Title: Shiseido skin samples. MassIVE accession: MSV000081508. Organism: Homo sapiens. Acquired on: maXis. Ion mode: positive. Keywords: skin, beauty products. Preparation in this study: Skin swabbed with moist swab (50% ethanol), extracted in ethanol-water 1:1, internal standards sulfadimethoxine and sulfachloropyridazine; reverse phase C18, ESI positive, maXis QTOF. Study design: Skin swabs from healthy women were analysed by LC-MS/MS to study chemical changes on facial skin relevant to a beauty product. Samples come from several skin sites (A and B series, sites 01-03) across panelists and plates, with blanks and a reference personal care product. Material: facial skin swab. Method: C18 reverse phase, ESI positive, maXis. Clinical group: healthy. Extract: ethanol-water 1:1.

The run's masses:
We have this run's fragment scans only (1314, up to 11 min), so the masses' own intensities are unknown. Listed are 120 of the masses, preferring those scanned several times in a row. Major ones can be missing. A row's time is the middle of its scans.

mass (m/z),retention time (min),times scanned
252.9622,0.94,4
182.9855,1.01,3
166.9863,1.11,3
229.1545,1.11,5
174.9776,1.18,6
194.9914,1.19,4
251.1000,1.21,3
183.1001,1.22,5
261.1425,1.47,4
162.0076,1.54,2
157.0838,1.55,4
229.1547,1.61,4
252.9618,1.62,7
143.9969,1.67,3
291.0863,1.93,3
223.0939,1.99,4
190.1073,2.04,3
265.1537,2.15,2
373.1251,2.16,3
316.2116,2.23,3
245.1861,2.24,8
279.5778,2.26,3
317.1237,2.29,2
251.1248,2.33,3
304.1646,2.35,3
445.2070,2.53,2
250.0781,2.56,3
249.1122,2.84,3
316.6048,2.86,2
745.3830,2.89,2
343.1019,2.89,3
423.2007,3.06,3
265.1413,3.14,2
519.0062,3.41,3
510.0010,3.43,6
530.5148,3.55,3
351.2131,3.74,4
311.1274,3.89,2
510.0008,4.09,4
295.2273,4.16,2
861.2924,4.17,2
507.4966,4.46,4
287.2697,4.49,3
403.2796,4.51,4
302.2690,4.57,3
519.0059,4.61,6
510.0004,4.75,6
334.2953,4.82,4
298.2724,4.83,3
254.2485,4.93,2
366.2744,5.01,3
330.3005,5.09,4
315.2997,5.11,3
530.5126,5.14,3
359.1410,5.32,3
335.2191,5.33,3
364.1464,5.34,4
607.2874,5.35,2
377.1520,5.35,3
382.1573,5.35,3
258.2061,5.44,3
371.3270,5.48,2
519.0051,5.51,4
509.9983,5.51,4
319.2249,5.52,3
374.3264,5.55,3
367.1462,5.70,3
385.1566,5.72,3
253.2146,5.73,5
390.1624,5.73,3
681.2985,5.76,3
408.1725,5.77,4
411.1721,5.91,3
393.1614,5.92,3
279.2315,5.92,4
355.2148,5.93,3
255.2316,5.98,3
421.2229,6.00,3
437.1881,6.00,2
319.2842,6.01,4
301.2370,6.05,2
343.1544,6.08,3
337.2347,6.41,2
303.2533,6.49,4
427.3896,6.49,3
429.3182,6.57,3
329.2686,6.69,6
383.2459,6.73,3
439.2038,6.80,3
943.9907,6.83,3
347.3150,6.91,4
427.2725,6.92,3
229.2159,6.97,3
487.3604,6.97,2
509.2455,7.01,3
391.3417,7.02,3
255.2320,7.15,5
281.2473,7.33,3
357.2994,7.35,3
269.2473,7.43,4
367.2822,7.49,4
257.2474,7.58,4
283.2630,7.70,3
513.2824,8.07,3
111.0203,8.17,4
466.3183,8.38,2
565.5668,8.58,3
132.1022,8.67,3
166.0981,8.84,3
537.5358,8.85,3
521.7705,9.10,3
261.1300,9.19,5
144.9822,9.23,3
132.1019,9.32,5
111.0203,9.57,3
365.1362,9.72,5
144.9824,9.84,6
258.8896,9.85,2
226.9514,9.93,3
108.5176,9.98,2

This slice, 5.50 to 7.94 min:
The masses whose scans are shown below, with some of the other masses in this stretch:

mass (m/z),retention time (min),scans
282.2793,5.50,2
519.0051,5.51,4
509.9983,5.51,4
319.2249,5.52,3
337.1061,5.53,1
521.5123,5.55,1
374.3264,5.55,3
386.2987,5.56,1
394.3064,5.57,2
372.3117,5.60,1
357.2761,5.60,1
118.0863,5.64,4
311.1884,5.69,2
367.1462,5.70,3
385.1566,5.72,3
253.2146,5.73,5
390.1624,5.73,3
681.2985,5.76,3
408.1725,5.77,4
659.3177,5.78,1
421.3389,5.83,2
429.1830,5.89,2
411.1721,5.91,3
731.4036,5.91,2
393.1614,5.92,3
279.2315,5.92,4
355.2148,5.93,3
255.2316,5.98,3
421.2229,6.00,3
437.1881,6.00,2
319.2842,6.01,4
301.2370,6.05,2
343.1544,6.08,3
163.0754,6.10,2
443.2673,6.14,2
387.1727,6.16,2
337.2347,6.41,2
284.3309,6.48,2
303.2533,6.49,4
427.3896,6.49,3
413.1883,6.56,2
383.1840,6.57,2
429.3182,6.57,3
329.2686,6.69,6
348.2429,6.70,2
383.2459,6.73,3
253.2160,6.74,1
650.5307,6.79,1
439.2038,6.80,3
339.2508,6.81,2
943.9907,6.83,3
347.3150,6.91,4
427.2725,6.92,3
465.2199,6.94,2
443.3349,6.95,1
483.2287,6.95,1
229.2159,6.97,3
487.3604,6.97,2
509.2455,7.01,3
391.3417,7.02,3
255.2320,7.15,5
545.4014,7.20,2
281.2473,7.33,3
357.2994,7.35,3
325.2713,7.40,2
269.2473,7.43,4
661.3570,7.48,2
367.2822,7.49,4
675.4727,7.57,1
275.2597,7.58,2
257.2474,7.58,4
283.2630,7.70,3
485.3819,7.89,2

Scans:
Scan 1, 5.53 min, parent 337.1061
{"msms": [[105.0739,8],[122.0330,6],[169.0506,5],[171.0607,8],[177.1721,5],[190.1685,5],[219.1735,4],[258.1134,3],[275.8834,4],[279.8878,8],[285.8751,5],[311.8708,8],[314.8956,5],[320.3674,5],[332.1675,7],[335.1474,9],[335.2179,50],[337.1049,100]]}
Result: Best ion formula, uncertain: C18H18NaO5+. Another ion of the same compound would help confirm this.

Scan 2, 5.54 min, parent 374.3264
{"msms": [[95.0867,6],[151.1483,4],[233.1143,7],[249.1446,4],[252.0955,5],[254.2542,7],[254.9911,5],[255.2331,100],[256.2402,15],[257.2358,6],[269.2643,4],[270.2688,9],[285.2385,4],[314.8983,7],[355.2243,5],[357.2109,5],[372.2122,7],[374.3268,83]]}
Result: Best ion formula, uncertain: C21H44NO4+. This scan alone may not settle the call.
Assigned peaks: 95.0867: C7H11+; 151.1483: C11H19+; 255.2331: C16H31O2+; 374.3268: C21H44NO4+ (precursor)

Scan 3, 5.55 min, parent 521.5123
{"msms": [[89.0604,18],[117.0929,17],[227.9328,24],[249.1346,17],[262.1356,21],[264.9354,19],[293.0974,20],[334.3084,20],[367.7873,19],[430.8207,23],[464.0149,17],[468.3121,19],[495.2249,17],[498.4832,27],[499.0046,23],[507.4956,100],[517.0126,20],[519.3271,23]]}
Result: Fragments with one fitting formula: 117.0929 C6H13O2+, 89.0604 C4H9O2+. Formula: undetermined. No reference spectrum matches.

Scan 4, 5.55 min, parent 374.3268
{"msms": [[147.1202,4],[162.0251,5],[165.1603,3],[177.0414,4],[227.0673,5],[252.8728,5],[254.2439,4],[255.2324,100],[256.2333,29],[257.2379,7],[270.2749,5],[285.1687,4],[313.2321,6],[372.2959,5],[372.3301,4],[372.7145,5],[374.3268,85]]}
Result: Best ion formula, uncertain: C21H44NO4+. This scan alone may not settle the call.
Assigned peaks: 255.2324: C16H31O2+; 374.3268: C21H44NO4+ (precursor)

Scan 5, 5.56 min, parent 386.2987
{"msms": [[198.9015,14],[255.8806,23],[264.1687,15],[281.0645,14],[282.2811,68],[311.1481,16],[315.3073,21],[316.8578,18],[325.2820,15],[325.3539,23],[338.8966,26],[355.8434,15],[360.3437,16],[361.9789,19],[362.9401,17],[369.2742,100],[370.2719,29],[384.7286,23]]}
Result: Best ion formula, uncertain: C20H40N3O4+. This scan alone may not settle the call. Much of the strong signal is not assigned to this ion.

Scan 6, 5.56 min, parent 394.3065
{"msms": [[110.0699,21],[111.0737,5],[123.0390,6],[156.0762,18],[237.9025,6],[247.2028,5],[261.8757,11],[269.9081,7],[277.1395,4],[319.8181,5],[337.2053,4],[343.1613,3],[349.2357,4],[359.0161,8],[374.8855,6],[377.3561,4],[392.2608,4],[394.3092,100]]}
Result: Best ion formula, uncertain: C22H40N3O3+.

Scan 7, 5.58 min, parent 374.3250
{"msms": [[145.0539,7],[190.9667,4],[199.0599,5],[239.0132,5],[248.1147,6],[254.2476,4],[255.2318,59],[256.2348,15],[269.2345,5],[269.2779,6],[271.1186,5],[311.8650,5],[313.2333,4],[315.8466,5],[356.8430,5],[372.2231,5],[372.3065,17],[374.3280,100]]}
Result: Best ion formula, uncertain: C21H44NO4+. This scan alone may not settle the call.
Assigned peaks: 254.2476: C16H32NO+; 255.2318: C16H31O2+; 374.3280: C21H44NO4+ (precursor)

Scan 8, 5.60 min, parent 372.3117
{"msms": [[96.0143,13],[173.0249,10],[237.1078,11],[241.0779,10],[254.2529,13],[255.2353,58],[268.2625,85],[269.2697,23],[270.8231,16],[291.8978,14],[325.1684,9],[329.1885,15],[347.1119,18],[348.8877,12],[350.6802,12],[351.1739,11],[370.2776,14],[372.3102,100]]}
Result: Best ion formula, uncertain: C21H42NO4+.

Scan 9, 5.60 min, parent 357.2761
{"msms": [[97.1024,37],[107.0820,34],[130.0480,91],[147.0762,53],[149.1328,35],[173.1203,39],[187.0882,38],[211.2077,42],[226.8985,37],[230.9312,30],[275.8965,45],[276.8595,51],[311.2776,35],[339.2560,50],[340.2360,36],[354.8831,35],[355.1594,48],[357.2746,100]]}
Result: Ion formula C19H37N2O4+; adduct and structure open. This scan alone may not settle the call. Much of the strong signal is not assigned to this ion.

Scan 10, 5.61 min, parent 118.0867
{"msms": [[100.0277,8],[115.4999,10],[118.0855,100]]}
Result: Best ion formula, uncertain: C5H12NO2+. This scan alone may not settle the call.

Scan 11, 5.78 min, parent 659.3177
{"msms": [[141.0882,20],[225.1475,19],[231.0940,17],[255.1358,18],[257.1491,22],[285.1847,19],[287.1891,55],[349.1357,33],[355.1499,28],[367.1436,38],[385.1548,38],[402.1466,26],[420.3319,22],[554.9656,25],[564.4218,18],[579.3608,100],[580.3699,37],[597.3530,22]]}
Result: Formula: undetermined. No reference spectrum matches.

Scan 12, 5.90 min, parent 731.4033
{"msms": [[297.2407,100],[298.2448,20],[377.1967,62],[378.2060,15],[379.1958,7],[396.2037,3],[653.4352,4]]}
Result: Ion formula C32H68NaO12S2+; adduct and structure open. Likely class: Organic sulfuric acids and derivatives.

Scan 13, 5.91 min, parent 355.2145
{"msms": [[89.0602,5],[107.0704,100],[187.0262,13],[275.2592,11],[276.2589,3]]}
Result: Likely 2-(2-dodecoxyethoxy)ethyl hydrogen sulfate, CCCCCCCCCCCCOCCOCCOS(=O)(=O)O or a close isomer (C16H34O6S, [M+H]+). Likely class: Organic sulfuric acids and derivatives.
Assigned peaks: 89.0602: C4H9O2+; 107.0704: C4H11O3+; 187.0262: C4H11O6S+; 275.2592: C16H35O3+ loss of SO3

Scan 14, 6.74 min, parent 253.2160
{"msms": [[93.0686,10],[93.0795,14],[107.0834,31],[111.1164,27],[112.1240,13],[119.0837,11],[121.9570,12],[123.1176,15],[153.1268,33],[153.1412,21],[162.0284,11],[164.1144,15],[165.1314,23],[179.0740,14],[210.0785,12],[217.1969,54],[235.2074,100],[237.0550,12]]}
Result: Likely formula C16H28O2 ([M+H]+, ion C16H29O2+).
Possible structures for C16H28O2 [M+H]+ (probability): 5-[3-(2,4-diethylcyclopentyl)propyl]oxolan-2-one, CCC1CC(CC)C(CCCC2CCC(=O)O2)C1: 31%; other: 69%
Assigned peaks: 93.0686: C7H9+; 111.1164: C8H15+; 119.0837: C9H11+; 123.1176: C9H15+; 153.1268: C10H17O+; 217.1969: C16H25+ loss of 2 H2O; 235.2074: C16H27O+ loss of H2O

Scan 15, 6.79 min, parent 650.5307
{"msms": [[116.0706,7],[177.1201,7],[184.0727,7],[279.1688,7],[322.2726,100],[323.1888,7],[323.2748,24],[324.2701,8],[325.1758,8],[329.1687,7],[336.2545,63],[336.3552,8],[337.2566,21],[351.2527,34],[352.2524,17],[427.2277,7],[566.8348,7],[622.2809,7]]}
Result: Fragments with one fitting formula: 116.0706 C5H10NO2+. Ranked ion formulas (unconfirmed): C34H72N3O8+ 0.16. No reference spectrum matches.

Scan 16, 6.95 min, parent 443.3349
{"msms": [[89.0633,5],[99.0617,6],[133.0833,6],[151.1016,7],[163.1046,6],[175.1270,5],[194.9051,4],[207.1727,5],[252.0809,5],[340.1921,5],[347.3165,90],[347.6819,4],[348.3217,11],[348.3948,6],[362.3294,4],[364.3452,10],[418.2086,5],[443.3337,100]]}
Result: Likely formula C23H48O6 ([M+Na]+, ion C23H48NaO6+). Likely class: Organooxygen compounds. Another ion of the same compound would help confirm this.
Assigned peaks: 347.3165: C20H43O4+ loss of C3H5NaO2; 443.3337: C23H48NaO6+ (precursor)

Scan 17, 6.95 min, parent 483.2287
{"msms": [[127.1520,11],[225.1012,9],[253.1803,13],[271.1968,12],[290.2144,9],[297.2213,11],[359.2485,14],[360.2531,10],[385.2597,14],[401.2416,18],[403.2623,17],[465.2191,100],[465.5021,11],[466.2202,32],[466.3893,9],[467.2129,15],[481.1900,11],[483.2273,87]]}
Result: Mass differences fit H2O to 465.2191, HPO3 to 403.2623. Formula: undetermined. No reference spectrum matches.

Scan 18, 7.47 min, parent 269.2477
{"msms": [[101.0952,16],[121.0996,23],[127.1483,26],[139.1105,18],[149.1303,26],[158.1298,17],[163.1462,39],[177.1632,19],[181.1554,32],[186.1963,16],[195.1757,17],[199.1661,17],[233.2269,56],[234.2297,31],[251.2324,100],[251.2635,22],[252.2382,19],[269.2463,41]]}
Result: Ion formula C17H33O2+; adduct and structure open. Much of the strong signal is not assigned to this ion.

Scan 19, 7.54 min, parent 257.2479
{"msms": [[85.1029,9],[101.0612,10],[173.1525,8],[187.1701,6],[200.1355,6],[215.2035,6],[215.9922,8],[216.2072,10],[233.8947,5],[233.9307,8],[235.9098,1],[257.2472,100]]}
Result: Likely formula C16H32O2 ([M+H]+, ion C16H33O2+). Likely class: Fatty Acyls.
Possible structures for C16H32O2 [M+H]+ (probability): Hexyl decanoate, CCCCCCCCCC(=O)OCCCCCC: 43%; Tetradecyl acetate, CCCCCCCCCCCCCCOC(C)=O: 7%; Pentyl Undecanoate, CCCCCCCCCCC(=O)OCCCCC: 5%; 3-methylbutyl undecanoate, CCCCCCCCCCC(=O)OCCC(C)C: 4%; propan-2-yl tridecanoate, CCCCCCCCCCCCC(=O)OC(C)C: 4%; other: 37%
Assigned peaks: 85.1029: C6H13+; 101.0612: C5H9O2+; 173.1525: C10H21O2+ loss of C6H12; 187.1701: C11H23O2+ loss of C5H10; 257.2472: C16H33O2+ (precursor)

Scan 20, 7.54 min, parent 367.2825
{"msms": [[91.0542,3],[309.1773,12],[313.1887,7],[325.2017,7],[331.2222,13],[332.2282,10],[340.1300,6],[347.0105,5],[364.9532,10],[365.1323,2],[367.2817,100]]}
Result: Best ion formula, uncertain: C20H40NaO4+. Another ion of the same compound would help confirm this.

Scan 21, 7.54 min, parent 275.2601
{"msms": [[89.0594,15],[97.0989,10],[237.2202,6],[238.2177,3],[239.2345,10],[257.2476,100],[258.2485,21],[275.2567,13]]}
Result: Likely formula C16H34O3 ([M+H]+, ion C16H35O3+).
Assigned peaks: 239.2345: C16H31O+ loss of 2 H2O; 257.2476: C16H33O2+ loss of H2O; 275.2567: C16H35O3+ (precursor)

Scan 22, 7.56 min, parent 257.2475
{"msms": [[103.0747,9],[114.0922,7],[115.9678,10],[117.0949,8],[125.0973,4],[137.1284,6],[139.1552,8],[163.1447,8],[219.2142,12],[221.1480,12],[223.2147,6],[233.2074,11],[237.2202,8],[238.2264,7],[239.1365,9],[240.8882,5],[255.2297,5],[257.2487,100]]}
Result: Best ion formula, uncertain: C16H33O2+. This scan alone may not settle the call.

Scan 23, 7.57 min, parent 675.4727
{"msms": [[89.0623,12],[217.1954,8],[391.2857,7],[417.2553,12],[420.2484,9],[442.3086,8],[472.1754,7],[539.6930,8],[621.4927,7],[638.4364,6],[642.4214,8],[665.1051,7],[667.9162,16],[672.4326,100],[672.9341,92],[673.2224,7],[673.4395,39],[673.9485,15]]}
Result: Best ion formula, uncertain: C34H68NaO11+. Another ion of the same compound would help confirm this. Much of the strong signal is not assigned to this ion.

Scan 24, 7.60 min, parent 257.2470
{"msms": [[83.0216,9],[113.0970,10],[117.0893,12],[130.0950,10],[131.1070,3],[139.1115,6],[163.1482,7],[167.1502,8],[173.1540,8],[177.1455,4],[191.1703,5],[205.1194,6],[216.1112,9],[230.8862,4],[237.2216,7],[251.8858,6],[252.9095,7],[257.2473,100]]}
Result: Ion formula C16H33O2+; adduct and structure open. This scan alone may not settle the call.

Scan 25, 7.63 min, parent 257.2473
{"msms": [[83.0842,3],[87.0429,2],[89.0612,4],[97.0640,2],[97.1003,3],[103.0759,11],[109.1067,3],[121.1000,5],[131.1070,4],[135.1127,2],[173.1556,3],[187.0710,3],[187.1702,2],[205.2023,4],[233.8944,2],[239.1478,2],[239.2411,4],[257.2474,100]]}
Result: Likely formula C16H32O2 ([M+H]+, ion C16H33O2+).
Possible structures for C16H32O2 [M+H]+ (probability): Methyl pentadecanoate, CCCCCCCCCCCCCCC(=O)OC: 47%; Ethyl myristate, CCCCCCCCCCCCCC(=O)OCC: 3%; other: 50%
Assigned peaks: 83.0842: C6H11+; 87.0429: C4H7O2+; 97.0640: C6H9O+; 97.1003: C7H13+; 103.0759: C5H11O2+; 121.1000: C9H13+; 131.1070: C7H15O2+; 173.1556: C10H21O2+ loss of C6H12; 187.1702: C11H23O2+ loss of C5H10; 257.2474: C16H33O2+ (precursor)

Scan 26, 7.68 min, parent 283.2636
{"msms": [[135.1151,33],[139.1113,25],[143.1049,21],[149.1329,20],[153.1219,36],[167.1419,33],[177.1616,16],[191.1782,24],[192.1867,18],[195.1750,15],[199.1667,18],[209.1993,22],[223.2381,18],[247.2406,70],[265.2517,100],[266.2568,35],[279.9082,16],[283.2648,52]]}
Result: Ion formula C18H35O2+; adduct and structure open.

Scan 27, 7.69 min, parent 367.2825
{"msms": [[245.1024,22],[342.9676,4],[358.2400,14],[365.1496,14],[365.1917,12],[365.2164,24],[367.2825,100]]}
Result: Ion formula C20H40NaO4+; adduct and structure open. Another ion of the same compound would help confirm this.

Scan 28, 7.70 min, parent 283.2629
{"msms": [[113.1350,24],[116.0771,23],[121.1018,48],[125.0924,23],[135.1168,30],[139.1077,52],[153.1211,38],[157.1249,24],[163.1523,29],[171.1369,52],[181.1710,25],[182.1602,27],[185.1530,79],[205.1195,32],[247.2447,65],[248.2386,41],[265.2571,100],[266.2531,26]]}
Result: Ion formula C18H35O2+; adduct and structure open. Much of the strong signal is not assigned to this ion.

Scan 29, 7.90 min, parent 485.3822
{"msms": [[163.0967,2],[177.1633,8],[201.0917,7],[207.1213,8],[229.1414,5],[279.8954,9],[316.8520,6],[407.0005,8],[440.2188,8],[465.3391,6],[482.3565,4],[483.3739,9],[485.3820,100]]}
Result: Ion formula C26H54NaO6+; adduct and structure open. Another ion of the same compound would help confirm this.

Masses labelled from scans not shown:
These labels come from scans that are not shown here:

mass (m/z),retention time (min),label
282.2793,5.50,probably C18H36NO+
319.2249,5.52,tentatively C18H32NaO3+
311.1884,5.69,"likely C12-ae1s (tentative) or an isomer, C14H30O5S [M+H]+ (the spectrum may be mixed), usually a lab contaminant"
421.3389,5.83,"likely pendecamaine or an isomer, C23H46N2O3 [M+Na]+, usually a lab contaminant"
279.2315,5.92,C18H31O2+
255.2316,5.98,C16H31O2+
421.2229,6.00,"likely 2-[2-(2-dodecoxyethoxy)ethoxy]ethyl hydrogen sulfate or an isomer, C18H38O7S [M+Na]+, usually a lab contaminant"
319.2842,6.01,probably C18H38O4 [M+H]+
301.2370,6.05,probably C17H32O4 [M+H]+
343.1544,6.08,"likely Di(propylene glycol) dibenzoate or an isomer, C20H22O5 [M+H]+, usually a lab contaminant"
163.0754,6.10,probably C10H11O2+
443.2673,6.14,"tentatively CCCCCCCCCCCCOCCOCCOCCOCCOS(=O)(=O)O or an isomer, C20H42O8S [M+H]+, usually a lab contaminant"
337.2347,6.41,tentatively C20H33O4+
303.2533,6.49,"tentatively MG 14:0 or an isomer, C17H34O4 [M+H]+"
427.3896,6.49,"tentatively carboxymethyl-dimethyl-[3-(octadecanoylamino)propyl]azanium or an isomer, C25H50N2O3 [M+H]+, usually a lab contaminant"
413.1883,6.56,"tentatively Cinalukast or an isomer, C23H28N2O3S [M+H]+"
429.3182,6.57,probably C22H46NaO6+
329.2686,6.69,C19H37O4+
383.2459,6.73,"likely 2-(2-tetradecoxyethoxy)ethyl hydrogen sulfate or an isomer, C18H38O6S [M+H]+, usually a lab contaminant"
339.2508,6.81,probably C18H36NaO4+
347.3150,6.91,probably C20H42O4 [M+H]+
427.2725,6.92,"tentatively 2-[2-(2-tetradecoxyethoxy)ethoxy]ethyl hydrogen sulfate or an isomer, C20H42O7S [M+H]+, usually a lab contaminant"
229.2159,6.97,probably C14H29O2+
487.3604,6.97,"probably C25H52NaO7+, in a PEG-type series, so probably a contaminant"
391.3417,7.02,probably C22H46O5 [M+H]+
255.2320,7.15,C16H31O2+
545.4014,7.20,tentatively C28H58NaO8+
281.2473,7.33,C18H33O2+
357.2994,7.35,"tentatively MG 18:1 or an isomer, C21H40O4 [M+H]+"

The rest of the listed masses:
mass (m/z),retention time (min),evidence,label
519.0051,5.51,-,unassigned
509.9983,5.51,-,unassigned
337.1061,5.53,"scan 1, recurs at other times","tentatively C18H18NaO5+ (perhaps background, or a peak's tail)"
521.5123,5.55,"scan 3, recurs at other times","unassigned (perhaps background, or a peak's tail)"
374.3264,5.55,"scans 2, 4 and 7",tentatively C21H44NO4+
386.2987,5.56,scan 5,tentatively C20H40N3O4+ (the spectrum may be mixed)
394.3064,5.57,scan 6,tentatively C22H40N3O3+
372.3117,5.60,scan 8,tentatively C21H42NO4+
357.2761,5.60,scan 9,probably C19H37N2O4+ (the spectrum may be mixed)
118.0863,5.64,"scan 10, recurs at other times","tentatively C5H12NO2+ (perhaps background, or a peak's tail)"
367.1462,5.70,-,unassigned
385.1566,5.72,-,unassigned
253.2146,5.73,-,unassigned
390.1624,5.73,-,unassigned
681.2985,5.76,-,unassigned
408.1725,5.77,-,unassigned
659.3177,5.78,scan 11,unassigned
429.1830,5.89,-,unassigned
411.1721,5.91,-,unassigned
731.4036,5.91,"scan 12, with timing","probably [2M+Na]+ of the molecule that gives 355.2148 (likely 2-(2-dodecoxyethoxy)ethyl hydrogen sulfate or an isomer), usually a lab contaminant"
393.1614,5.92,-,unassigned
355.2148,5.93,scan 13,"likely 2-(2-dodecoxyethoxy)ethyl hydrogen sulfate or an isomer, C16H34O6S [M+H]+, usually a lab contaminant"
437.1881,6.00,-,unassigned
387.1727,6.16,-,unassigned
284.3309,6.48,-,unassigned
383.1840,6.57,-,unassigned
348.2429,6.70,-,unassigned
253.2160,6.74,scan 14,probably C16H28O2 [M+H]+
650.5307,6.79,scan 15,unassigned
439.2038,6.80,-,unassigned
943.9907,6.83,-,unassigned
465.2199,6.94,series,"probably an ethoxylated polymer, in a series 44.026 Da apart in neutral mass"
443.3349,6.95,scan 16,"probably C23H48O6 [M+Na]+, in a PEG-type series, so probably a contaminant"
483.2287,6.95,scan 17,unassigned
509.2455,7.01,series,"probably an ethoxylated polymer, in a series 44.026 Da apart in neutral mass"
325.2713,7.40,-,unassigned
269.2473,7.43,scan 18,probably C17H33O2+ (the spectrum may be mixed)
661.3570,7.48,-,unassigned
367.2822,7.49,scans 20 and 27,tentatively C20H40NaO4+
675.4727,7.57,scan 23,tentatively C34H68NaO11+ (the spectrum may be mixed)
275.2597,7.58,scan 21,probably C16H34O3 [M+H]+
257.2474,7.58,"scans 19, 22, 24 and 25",probably C16H32O2 [M+H]+
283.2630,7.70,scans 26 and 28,probably C18H35O2+
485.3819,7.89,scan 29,probably C26H54NaO6+

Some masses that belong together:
- At 5.93 min, 2 masses probably come from one molecule, likely 2-(2-dodecoxyethoxy)ethyl hydrogen sulfate or an isomer (C16H34O6S), usually a lab contaminant: 355.2148 [M+H]+ and 731.4036 [2M+Na]+.